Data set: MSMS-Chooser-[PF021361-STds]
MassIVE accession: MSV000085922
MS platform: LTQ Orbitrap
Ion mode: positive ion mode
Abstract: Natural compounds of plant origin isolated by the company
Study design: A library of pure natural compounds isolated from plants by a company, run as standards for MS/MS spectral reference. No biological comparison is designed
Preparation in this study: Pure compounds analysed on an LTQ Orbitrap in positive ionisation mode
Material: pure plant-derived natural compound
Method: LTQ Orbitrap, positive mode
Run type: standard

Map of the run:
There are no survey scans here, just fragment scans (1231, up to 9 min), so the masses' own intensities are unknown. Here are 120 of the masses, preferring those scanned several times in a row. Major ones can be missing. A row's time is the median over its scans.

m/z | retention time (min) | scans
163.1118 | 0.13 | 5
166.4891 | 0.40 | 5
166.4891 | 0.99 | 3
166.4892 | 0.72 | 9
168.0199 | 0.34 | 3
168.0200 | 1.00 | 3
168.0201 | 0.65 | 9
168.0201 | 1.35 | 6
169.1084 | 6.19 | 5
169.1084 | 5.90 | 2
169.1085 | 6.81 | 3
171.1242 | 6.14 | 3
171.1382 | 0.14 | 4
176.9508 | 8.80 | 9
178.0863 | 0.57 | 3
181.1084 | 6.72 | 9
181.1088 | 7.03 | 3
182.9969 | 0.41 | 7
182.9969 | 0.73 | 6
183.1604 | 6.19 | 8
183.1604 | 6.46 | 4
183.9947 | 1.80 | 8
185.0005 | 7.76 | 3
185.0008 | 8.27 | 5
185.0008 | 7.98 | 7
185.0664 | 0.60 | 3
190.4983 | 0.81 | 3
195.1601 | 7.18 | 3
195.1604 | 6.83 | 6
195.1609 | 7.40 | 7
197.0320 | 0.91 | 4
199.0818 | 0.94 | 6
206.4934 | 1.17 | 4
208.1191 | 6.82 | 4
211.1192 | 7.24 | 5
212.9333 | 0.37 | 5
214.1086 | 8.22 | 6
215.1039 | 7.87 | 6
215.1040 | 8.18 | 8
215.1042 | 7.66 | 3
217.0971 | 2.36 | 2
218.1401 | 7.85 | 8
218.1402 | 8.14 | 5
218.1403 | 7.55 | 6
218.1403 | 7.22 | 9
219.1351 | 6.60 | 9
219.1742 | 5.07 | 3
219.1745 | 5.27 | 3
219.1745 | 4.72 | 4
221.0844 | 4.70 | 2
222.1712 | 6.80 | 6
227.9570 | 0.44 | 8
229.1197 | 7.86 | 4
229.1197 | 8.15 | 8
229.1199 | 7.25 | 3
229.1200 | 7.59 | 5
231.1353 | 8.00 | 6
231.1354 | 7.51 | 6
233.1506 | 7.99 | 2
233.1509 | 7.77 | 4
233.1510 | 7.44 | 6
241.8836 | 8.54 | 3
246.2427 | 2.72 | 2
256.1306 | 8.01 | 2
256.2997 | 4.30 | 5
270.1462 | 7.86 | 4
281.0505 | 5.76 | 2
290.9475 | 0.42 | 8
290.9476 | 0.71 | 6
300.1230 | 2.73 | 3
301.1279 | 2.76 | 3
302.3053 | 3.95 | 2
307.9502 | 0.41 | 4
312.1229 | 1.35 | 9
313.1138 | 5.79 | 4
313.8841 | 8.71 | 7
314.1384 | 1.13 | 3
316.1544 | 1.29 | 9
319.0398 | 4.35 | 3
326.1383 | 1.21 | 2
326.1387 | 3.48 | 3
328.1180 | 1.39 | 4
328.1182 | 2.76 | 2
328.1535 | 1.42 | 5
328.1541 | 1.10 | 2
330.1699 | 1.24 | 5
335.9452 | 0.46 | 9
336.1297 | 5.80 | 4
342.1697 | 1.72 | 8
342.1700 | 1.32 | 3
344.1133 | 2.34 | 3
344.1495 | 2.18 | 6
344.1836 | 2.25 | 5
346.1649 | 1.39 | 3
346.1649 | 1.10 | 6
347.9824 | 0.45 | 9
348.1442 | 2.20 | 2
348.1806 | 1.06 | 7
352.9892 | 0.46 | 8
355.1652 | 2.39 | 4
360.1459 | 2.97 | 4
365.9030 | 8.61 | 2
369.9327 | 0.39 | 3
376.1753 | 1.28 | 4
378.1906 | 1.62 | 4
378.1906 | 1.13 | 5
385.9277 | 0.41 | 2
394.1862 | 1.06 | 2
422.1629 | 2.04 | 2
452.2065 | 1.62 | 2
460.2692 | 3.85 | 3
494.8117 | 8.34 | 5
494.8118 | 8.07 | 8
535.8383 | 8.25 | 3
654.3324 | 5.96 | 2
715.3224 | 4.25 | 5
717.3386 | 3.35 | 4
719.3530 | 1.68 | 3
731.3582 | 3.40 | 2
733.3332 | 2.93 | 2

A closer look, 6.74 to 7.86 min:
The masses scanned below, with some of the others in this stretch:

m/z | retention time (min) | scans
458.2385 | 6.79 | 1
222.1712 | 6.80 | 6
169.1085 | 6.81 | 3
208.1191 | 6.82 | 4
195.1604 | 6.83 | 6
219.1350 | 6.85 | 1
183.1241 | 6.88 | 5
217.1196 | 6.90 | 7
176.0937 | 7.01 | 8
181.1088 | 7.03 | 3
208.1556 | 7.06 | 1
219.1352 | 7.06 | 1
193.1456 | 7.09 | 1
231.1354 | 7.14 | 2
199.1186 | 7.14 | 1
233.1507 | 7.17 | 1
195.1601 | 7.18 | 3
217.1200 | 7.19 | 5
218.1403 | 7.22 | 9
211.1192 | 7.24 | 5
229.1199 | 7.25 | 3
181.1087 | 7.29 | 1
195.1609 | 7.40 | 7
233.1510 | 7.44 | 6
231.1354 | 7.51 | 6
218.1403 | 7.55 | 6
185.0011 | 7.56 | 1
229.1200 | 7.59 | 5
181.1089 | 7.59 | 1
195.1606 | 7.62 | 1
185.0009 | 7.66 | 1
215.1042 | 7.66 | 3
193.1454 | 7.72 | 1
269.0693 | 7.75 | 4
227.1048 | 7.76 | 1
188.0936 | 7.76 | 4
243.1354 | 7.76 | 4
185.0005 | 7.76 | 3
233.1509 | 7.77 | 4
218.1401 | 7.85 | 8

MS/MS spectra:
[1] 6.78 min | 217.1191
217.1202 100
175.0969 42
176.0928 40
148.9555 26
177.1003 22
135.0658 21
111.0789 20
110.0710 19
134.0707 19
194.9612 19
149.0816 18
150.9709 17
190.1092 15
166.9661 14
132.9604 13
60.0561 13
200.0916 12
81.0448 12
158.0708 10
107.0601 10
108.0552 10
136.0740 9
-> Best ion formula, uncertain: C10H13N6+.
Annotated peaks: 81.0448 = C4H5N2+ loss of C6H8N4 | 107.0601 = C6H7N2+ loss of C4H6N4 | 108.0552 = C5H6N3+ loss of C5H7N3 | 110.0710 = C5H8N3+ loss of C5H5N3 | 134.0707 = C7H8N3+ loss of C3H5N3 | 135.0658 = C6H7N4+ loss of C4H6N2 | 149.0816 = C7H9N4+ loss of C3H4N2 | 158.0708 = C9H8N3+ loss of CH5N3 | 175.0969 = C9H11N4+ loss of CH2N2 | 176.0928 = C8H10N5+ loss of C2H3N | 190.1092 = C9H12N5+ loss of HCN | 200.0916 = C10H10N5+ loss of NH3 | 217.1202 = precursor

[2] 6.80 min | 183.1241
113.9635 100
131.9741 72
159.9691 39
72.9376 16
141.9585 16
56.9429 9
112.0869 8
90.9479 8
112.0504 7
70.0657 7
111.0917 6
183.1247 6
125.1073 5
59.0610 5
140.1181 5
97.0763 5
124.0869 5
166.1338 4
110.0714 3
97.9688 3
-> C8H15N4O+; most likely C8H14N4O as [M+H]+. No structure assigned. Some main peaks are unassigned, so the spectrum may be mixed.

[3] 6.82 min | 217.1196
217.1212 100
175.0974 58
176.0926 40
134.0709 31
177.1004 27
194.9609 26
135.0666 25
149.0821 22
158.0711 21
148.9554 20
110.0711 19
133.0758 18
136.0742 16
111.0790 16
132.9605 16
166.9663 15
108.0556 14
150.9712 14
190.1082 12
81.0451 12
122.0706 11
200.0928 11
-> Best ion formula, uncertain: C10H13N6+.
Annotated peaks: 81.0451 = C4H5N2+ loss of C6H8N4 | 108.0556 = C5H6N3+ loss of C5H7N3 | 110.0711 = C5H8N3+ loss of C5H5N3 | 122.0706 = C6H8N3+ loss of C4H5N3 | 133.0758 = C8H9N2+ loss of C2H4N4 | 134.0709 = C7H8N3+ loss of C3H5N3 | 135.0666 = C6H7N4+ loss of C4H6N2 | 149.0821 = C7H9N4+ loss of C3H4N2 | 158.0711 = C9H8N3+ loss of CH5N3 | 175.0974 = C9H11N4+ loss of CH2N2 | 176.0926 = C8H10N5+ loss of C2H3N | 190.1082 = C9H12N5+ loss of HCN | 200.0928 = C10H10N5+ loss of NH3 | 217.1212 = precursor

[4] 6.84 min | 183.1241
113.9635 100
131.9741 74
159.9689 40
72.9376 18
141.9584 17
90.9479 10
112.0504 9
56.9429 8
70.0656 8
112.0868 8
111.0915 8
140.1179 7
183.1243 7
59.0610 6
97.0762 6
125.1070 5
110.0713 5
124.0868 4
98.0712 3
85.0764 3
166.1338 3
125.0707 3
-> C8H15N4O+; most likely C8H14N4O as [M+H]+. No structure assigned. Some main peaks are unassigned, so the spectrum may be mixed.

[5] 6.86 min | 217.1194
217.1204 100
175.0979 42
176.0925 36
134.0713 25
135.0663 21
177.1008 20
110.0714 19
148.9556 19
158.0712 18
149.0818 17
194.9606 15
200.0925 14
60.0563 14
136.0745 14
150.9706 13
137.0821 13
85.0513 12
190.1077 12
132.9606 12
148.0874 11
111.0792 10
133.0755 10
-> Best ion formula, uncertain: C10H13N6+.
Annotated peaks: 110.0714 = C5H8N3+ loss of C5H5N3 | 133.0755 = C8H9N2+ loss of C2H4N4 | 134.0713 = C7H8N3+ loss of C3H5N3 | 135.0663 = C6H7N4+ loss of C4H6N2 | 137.0821 = C6H9N4+ loss of C4H4N2 | 148.0874 = C8H10N3+ loss of C2H3N3 | 149.0818 = C7H9N4+ loss of C3H4N2 | 158.0712 = C9H8N3+ loss of CH5N3 | 175.0979 = C9H11N4+ loss of CH2N2 | 176.0925 = C8H10N5+ loss of C2H3N | 190.1077 = C9H12N5+ loss of HCN | 200.0925 = C10H10N5+ loss of NH3 | 217.1204 = precursor

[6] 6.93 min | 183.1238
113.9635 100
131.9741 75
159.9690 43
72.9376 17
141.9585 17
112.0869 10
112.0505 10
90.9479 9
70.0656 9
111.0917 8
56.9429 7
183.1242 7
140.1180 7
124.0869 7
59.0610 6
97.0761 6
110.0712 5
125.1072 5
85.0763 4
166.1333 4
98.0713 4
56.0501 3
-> C8H15N4O+; most likely C8H14N4O as [M+H]+. No structure assigned. Some main peaks are unassigned, so the spectrum may be mixed.

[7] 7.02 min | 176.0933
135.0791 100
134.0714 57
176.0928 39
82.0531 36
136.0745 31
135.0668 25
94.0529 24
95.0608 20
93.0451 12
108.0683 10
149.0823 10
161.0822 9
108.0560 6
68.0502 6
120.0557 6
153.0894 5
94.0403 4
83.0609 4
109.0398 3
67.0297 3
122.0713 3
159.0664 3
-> The ion is C8H10N5+.
Annotated peaks: 68.0502 = C4H6N+ loss of C4H4N4 | 93.0451 = C5H5N2+ loss of C3H5N3 | 94.0403 = C4H4N3+ loss of C4H6N2 | 95.0608 = C5H7N2+ loss of C3H3N3 | 108.0560 = C5H6N3+ loss of C3H4N2 | 120.0557 = C6H6N3+ loss of C2H4N2 | 134.0714 = C7H8N3+ loss of CH2N2 | 135.0668 = C6H7N4+ loss of C2H3N | 149.0823 = C7H9N4+ loss of HCN | 176.0928 = precursor

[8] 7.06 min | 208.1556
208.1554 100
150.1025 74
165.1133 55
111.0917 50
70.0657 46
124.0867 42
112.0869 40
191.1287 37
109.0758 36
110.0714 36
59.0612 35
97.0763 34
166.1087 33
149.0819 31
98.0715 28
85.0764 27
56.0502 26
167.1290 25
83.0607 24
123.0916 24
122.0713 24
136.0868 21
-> The ion is C10H18N5+.
Annotated peaks: 56.0502 = C3H6N+ loss of C7H12N4 | 59.0612 = C2H7N2+ loss of C8H11N3 | 70.0657 = C4H8N+ loss of C6H10N4 | 83.0607 = C4H7N2+ loss of C6H11N3 | 85.0764 = C4H9N2+ loss of C6H9N3 | 97.0763 = C5H9N2+ loss of C5H9N3 | 98.0715 = C4H8N3+ loss of C6H10N2 | 109.0758 = C6H9N2+ loss of C4H9N3 | 110.0714 = C5H8N3+ loss of C5H10N2 | 111.0917 = C6H11N2+ loss of C4H7N3 | 112.0869 = C5H10N3+ loss of C5H8N2 | 122.0713 = C6H8N3+ loss of C4H10N2 | 123.0916 = C7H11N2+ loss of C3H7N3 | 124.0867 = C6H10N3+ loss of C4H8N2 | 136.0868 = C7H10N3+ loss of C3H8N2 | 149.0819 = C7H9N4+ loss of C3H9N | 150.1025 = C8H12N3+ loss of C2H6N2 | 165.1133 = C8H13N4+ loss of C2H5N | 166.1087 = C7H12N5+ loss of C3H6 | 167.1290 = C8H15N4+ loss of C2H3N | 191.1287 = C10H15N4+ loss of NH3 | 208.1554 = precursor

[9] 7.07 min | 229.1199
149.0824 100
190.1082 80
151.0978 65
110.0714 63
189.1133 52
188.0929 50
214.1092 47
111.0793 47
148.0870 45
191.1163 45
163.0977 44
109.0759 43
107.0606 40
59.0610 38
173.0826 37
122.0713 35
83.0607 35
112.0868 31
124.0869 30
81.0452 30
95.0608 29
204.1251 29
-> Best ion formula, uncertain: C11H13N6+. This scan alone may not settle the call.
Annotated peaks: 59.0610 = C2H7N2+ loss of C9H6N4 | 81.0452 = C4H5N2+ loss of C7H8N4 | 83.0607 = C4H7N2+ loss of C7H6N4 | 95.0608 = C5H7N2+ loss of C6H6N4 | 107.0606 = C6H7N2+ loss of C5H6N4 | 109.0759 = C6H9N2+ loss of C5H4N4 | 110.0714 = C5H8N3+ loss of C6H5N3 | 112.0868 = C5H10N3+ loss of C6H3N3 | 122.0713 = C6H8N3+ loss of C5H5N3 | 124.0869 = C6H10N3+ loss of C5H3N3 | 148.0870 = C8H10N3+ loss of C3H3N3 | 149.0824 = C7H9N4+ loss of C4H4N2 | 151.0978 = C7H11N4+ loss of C4H2N2 | 163.0977 = C8H11N4+ loss of C3H2N2 | 173.0826 = C9H9N4+ loss of C2H4N2 | 188.0929 = C9H10N5+ loss of C2H3N | 189.1133 = C10H13N4+ loss of CN2 | 190.1082 = C9H12N5+ loss of C2HN

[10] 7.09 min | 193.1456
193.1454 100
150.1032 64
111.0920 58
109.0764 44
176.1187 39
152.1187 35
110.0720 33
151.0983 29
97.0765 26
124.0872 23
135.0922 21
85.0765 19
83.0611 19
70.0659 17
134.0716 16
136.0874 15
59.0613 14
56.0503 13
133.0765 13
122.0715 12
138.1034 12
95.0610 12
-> Best ion formula, uncertain: C10H17N4+.
Annotated peaks: 56.0503 = C3H6N+ loss of C7H11N3 | 59.0613 = C2H7N2+ loss of C8H10N2 | 70.0659 = C4H8N+ loss of C6H9N3 | 83.0611 = C4H7N2+ loss of C6H10N2 | 85.0765 = C4H9N2+ loss of C6H8N2 | 95.0610 = C5H7N2+ loss of C5H10N2 | 97.0765 = C5H9N2+ loss of C5H8N2 | 109.0764 = C6H9N2+ loss of C4H8N2 | 110.0720 = C5H8N3+ loss of C5H9N | 111.0920 = C6H11N2+ loss of C4H6N2 | 122.0715 = C6H8N3+ loss of C4H9N | 124.0872 = C6H10N3+ loss of C4H7N | 133.0765 = C8H9N2+ loss of C2H8N2 | 134.0716 = C7H8N3+ loss of C3H9N | 135.0922 = C8H11N2+ loss of C2H6N2 | 136.0874 = C7H10N3+ loss of C3H7N | 138.1034 = C7H12N3+ loss of C3H5N | 150.1032 = C8H12N3+ loss of C2H5N | 151.0983 = C7H11N4+ loss of C3H6 | 152.1187 = C8H14N3+ loss of C2H3N | 176.1187 = C10H14N3+ loss of NH3 | 193.1454 = precursor

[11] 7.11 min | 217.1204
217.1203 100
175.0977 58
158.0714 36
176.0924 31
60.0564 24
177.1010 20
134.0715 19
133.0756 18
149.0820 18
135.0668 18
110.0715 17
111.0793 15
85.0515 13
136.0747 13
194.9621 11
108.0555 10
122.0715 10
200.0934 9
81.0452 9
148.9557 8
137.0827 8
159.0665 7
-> Best ion formula, uncertain: C10H13N6+.
Annotated peaks: 81.0452 = C4H5N2+ loss of C6H8N4 | 108.0555 = C5H6N3+ loss of C5H7N3 | 110.0715 = C5H8N3+ loss of C5H5N3 | 122.0715 = C6H8N3+ loss of C4H5N3 | 133.0756 = C8H9N2+ loss of C2H4N4 | 134.0715 = C7H8N3+ loss of C3H5N3 | 135.0668 = C6H7N4+ loss of C4H6N2 | 137.0827 = C6H9N4+ loss of C4H4N2 | 149.0820 = C7H9N4+ loss of C3H4N2 | 158.0714 = C9H8N3+ loss of CH5N3 | 159.0665 = C8H7N4+ loss of C2H6N2 | 175.0977 = C9H11N4+ loss of CH2N2 | 176.0924 = C8H10N5+ loss of C2H3N | 200.0934 = C10H10N5+ loss of NH3 | 217.1203 = precursor

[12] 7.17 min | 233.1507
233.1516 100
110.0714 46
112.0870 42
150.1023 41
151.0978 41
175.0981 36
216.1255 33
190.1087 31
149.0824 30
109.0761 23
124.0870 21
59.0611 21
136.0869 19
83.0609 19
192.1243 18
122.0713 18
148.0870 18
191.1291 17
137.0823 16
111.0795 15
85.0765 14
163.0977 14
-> The ion is C11H17N6+. This ion alone may not settle the call.
Annotated peaks: 59.0611 = C2H7N2+ loss of C9H10N4 | 83.0609 = C4H7N2+ loss of C7H10N4 | 85.0765 = C4H9N2+ loss of C7H8N4 | 109.0761 = C6H9N2+ loss of C5H8N4 | 110.0714 = C5H8N3+ loss of C6H9N3 | 112.0870 = C5H10N3+ loss of C6H7N3 | 122.0713 = C6H8N3+ loss of C5H9N3 | 124.0870 = C6H10N3+ loss of C5H7N3 | 136.0869 = C7H10N3+ loss of C4H7N3 | 137.0823 = C6H9N4+ loss of C5H8N2 | 148.0870 = C8H10N3+ loss of C3H7N3 | 149.0824 = C7H9N4+ loss of C4H8N2 | 150.1023 = C8H12N3+ loss of C3H5N3 | 151.0978 = C7H11N4+ loss of C4H6N2 | 163.0977 = C8H11N4+ loss of C3H6N2 | 175.0981 = C9H11N4+ loss of C2H6N2 | 190.1087 = C9H12N5+ loss of C2H5N | 191.1291 = C10H15N4+ loss of CH2N2 | 192.1243 = C9H14N5+ loss of C2H3N | 216.1255 = C11H14N5+ loss of NH3 | 233.1516 = precursor

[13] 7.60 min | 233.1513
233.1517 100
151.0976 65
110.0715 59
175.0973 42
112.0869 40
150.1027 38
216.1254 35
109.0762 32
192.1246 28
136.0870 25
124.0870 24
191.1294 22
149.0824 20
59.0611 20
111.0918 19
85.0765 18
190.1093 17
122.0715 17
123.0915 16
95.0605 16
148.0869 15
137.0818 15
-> The ion is C11H17N6+. This ion alone may not settle the call.
Annotated peaks: 59.0611 = C2H7N2+ loss of C9H10N4 | 85.0765 = C4H9N2+ loss of C7H8N4 | 95.0605 = C5H7N2+ loss of C6H10N4 | 109.0762 = C6H9N2+ loss of C5H8N4 | 110.0715 = C5H8N3+ loss of C6H9N3 | 111.0918 = C6H11N2+ loss of C5H6N4 | 112.0869 = C5H10N3+ loss of C6H7N3 | 122.0715 = C6H8N3+ loss of C5H9N3 | 123.0915 = C7H11N2+ loss of C4H6N4 | 124.0870 = C6H10N3+ loss of C5H7N3 | 136.0870 = C7H10N3+ loss of C4H7N3 | 137.0818 = C6H9N4+ loss of C5H8N2 | 148.0869 = C8H10N3+ loss of C3H7N3 | 149.0824 = C7H9N4+ loss of C4H8N2 | 150.1027 = C8H12N3+ loss of C3H5N3 | 151.0976 = C7H11N4+ loss of C4H6N2 | 175.0973 = C9H11N4+ loss of C2H6N2 | 190.1093 = C9H12N5+ loss of C2H5N | 191.1294 = C10H15N4+ loss of CH2N2 | 192.1246 = C9H14N5+ loss of C2H3N | 216.1254 = C11H14N5+ loss of NH3 | 233.1517 = precursor

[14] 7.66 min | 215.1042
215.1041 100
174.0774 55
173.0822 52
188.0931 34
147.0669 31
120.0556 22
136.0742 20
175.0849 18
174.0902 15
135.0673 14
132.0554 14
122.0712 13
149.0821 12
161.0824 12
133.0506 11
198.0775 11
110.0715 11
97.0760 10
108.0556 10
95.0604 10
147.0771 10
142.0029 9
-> The ion is C10H11N6+.
Annotated peaks: 95.0604 = C5H7N2+ loss of C5H4N4 | 108.0556 = C5H6N3+ loss of C5H5N3 | 110.0715 = C5H8N3+ loss of C5H3N3 | 120.0556 = C6H6N3+ loss of C4H5N3 | 122.0712 = C6H8N3+ loss of C4H3N3 | 132.0554 = C7H6N3+ loss of C3H5N3 | 133.0506 = C6H5N4+ loss of C4H6N2 | 135.0673 = C6H7N4+ loss of C4H4N2 | 147.0669 = C7H7N4+ loss of C3H4N2 | 149.0821 = C7H9N4+ loss of C3H2N2 | 161.0824 = C8H9N4+ loss of C2H2N2 | 173.0822 = C9H9N4+ loss of CH2N2 | 174.0774 = C8H8N5+ loss of C2H3N | 188.0931 = C9H10N5+ loss of HCN | 198.0775 = C10H8N5+ loss of NH3 | 215.1041 = precursor

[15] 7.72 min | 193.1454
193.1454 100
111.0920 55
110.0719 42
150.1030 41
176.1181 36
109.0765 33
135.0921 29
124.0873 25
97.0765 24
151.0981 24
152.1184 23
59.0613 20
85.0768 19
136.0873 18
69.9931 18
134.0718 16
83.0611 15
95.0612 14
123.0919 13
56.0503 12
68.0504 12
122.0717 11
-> Best ion formula, uncertain: C10H17N4+.
Annotated peaks: 56.0503 = C3H6N+ loss of C7H11N3 | 59.0613 = C2H7N2+ loss of C8H10N2 | 68.0504 = C4H6N+ loss of C6H11N3 | 83.0611 = C4H7N2+ loss of C6H10N2 | 85.0768 = C4H9N2+ loss of C6H8N2 | 95.0612 = C5H7N2+ loss of C5H10N2 | 97.0765 = C5H9N2+ loss of C5H8N2 | 109.0765 = C6H9N2+ loss of C4H8N2 | 110.0719 = C5H8N3+ loss of C5H9N | 111.0920 = C6H11N2+ loss of C4H6N2 | 122.0717 = C6H8N3+ loss of C4H9N | 123.0919 = C7H11N2+ loss of C3H6N2 | 124.0873 = C6H10N3+ loss of C4H7N | 134.0718 = C7H8N3+ loss of C3H9N | 135.0921 = C8H11N2+ loss of C2H6N2 | 136.0873 = C7H10N3+ loss of C3H7N | 150.1030 = C8H12N3+ loss of C2H5N | 151.0981 = C7H11N4+ loss of C3H6 | 152.1184 = C8H14N3+ loss of C2H3N | 176.1181 = C10H14N3+ loss of NH3 | 193.1454 = precursor

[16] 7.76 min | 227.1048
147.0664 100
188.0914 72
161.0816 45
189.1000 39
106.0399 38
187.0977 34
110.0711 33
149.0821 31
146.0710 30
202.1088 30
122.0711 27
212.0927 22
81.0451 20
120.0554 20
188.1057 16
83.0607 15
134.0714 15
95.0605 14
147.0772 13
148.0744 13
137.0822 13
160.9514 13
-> Best ion formula, uncertain: C11H11N6+. This scan alone may not settle the call.
Annotated peaks: 81.0451 = C4H5N2+ loss of C7H6N4 | 83.0607 = C4H7N2+ loss of C7H4N4 | 95.0605 = C5H7N2+ loss of C6H4N4 | 106.0399 = C5H4N3+ loss of C6H7N3 | 110.0711 = C5H8N3+ loss of C6H3N3 | 120.0554 = C6H6N3+ loss of C5H5N3 | 122.0711 = C6H8N3+ loss of C5H3N3 | 134.0714 = C7H8N3+ loss of C4H3N3 | 146.0710 = C8H8N3+ loss of C3H3N3 | 147.0664 = C7H7N4+ loss of C4H4N2 | 149.0821 = C7H9N4+ loss of C4H2N2 | 161.0816 = C8H9N4+ loss of C3H2N2 | 187.0977 = C10H11N4+ loss of CN2

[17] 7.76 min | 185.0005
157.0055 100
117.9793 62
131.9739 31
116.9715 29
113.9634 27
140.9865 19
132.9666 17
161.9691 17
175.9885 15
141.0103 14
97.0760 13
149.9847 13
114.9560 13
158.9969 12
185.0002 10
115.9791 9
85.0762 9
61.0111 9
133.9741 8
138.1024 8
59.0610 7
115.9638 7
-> Reads as inorganic or metal-containing ion.

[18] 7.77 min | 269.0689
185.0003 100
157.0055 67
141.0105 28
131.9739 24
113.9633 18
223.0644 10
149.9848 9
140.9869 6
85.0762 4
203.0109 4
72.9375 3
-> Likely calcium adduct ion: CaC9H18O5Na+.

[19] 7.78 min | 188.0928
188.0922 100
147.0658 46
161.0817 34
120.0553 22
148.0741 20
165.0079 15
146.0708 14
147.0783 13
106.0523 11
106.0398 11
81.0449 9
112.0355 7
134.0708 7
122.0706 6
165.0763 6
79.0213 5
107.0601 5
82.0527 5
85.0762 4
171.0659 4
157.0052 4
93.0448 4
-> The ion is C9H10N5+.
Annotated peaks: 81.0449 = C4H5N2+ loss of C5H5N3 | 93.0448 = C5H5N2+ loss of C4H5N3 | 106.0398 = C5H4N3+ loss of C4H6N2 | 107.0601 = C6H7N2+ loss of C3H3N3 | 120.0553 = C6H6N3+ loss of C3H4N2 | 122.0706 = C6H8N3+ loss of C3H2N2 | 134.0708 = C7H8N3+ loss of C2H2N2 | 146.0708 = C8H8N3+ loss of CH2N2 | 147.0658 = C7H7N4+ loss of C2H3N | 161.0817 = C8H9N4+ loss of HCN | 171.0659 = C9H7N4+ loss of NH3 | 188.0922 = precursor

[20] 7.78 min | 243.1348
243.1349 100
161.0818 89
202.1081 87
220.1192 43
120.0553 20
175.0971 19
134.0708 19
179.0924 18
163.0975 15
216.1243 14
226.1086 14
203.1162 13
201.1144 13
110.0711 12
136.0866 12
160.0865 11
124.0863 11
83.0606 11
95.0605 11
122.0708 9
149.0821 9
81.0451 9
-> C10H16N6Na+; most likely C10H16N6 as [M+Na]+. No structure assigned. This ion alone may not settle the call.
Annotated peaks: 81.0451 = C4H5N2+ loss of C6H11N4Na | 83.0606 = C4H7N2+ loss of C6H9N4Na | 95.0605 = C5H7N2+ loss of C5H9N4Na | 110.0711 = C5H8N3+ loss of C5H8N3Na | 120.0553 = C6H6N3+ loss of C4H10N3Na | 122.0708 = C6H8N3+ loss of C4H8N3Na | 124.0863 = C6H10N3+ loss of C4H6N3Na | 134.0708 = C7H8N3+ loss of C3H8N3Na | 136.0866 = C7H10N3+ loss of C3H6N3Na | 149.0821 = C7H9N4+ loss of C3H7N2Na | 160.0865 = C9H10N3+ loss of CH6N3Na | 161.0818 = C8H9N4+ loss of C2H7N2Na | 163.0975 = C8H11N4+ loss of C2H5N2Na | 216.1243 = C9H15N5Na+ loss of HCN | 226.1086 = C10H13N5Na+ loss of NH3 | 243.1349 = precursor

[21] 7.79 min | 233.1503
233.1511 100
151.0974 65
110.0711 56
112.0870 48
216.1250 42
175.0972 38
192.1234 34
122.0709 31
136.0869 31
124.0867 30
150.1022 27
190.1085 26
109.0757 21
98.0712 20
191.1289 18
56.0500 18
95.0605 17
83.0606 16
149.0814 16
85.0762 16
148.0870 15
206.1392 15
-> Best ion formula, uncertain: C11H17N6+. This ion alone may not settle the call.
Annotated peaks: 56.0500 = C3H6N+ loss of C8H11N5 | 83.0606 = C4H7N2+ loss of C7H10N4 | 85.0762 = C4H9N2+ loss of C7H8N4 | 95.0605 = C5H7N2+ loss of C6H10N4 | 98.0712 = C4H8N3+ loss of C7H9N3 | 109.0757 = C6H9N2+ loss of C5H8N4 | 110.0711 = C5H8N3+ loss of C6H9N3 | 112.0870 = C5H10N3+ loss of C6H7N3 | 122.0709 = C6H8N3+ loss of C5H9N3 | 124.0867 = C6H10N3+ loss of C5H7N3 | 136.0869 = C7H10N3+ loss of C4H7N3 | 148.0870 = C8H10N3+ loss of C3H7N3 | 149.0814 = C7H9N4+ loss of C4H8N2 | 150.1022 = C8H12N3+ loss of C3H5N3 | 151.0974 = C7H11N4+ loss of C4H6N2 | 175.0972 = C9H11N4+ loss of C2H6N2 | 190.1085 = C9H12N5+ loss of C2H5N | 191.1289 = C10H15N4+ loss of CH2N2 | 192.1234 = C9H14N5+ loss of C2H3N | 206.1392 = C10H16N5+ loss of HCN | 216.1250 = C11H14N5+ loss of NH3 | 233.1511 = precursor

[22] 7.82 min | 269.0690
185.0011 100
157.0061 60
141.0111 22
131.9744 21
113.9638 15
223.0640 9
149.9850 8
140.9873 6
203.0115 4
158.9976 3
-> Likely calcium adduct ion: CaC9H18O5Na+.

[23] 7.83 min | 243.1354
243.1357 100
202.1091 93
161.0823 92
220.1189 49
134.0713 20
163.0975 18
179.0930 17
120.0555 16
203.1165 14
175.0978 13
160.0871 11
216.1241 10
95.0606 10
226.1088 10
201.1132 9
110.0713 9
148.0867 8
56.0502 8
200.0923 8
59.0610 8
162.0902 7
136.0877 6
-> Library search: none. No confident formula. Precursor loses NH3 to 226.1088, HCN to 216.1241. Small ions: 95.0606 C5H7N2+, 59.0610 C2H7N2+, 56.0502 C3H6N+.

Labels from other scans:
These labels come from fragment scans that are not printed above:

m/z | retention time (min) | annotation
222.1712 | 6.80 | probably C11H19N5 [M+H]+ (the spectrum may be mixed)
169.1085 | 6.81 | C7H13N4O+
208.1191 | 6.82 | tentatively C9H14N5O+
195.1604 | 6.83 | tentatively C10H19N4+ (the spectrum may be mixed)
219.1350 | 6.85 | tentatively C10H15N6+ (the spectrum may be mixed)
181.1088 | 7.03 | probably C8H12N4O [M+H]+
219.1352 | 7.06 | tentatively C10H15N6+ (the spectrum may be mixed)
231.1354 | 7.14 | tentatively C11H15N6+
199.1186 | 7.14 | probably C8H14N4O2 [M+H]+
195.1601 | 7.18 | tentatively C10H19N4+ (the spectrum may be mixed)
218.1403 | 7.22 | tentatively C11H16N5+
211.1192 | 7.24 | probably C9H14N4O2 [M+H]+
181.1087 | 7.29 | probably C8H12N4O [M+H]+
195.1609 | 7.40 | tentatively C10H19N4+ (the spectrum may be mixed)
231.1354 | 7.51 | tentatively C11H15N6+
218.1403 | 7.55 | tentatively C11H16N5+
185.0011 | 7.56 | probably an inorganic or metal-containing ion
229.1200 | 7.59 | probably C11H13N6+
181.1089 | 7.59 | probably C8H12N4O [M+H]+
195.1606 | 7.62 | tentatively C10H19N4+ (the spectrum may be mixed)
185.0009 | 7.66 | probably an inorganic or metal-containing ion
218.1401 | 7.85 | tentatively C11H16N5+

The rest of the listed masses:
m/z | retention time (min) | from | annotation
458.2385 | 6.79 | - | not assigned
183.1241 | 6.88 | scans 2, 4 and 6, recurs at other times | probably C8H14N4O [M+H]+ (the spectrum may be mixed) (perhaps background, or a peak's tail)
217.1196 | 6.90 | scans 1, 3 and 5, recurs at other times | tentatively C10H13N6+ (perhaps background, or a peak's tail)
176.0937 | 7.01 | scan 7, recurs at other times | C8H10N5+ (perhaps background, or a peak's tail)
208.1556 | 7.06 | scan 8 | C10H18N5+
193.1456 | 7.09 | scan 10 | tentatively C10H17N4+
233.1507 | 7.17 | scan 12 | probably C11H17N6+
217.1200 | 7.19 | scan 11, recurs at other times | tentatively C10H13N6+ (perhaps background, or a peak's tail)
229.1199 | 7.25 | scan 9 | tentatively C11H13N6+
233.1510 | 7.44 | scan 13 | probably C11H17N6+
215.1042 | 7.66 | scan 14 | C10H11N6+
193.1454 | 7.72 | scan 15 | tentatively C10H17N4+
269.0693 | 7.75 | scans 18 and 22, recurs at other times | probably a calcium adduct ion (perhaps background, or a peak's tail)
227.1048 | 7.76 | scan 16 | tentatively C11H11N6+
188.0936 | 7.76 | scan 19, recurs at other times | C9H10N5+ (perhaps background, or a peak's tail)
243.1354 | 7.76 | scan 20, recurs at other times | probably C10H16N6 [M+Na]+ (perhaps background, or a peak's tail)
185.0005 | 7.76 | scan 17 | probably an inorganic or metal-containing ion
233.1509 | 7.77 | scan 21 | tentatively C11H17N6+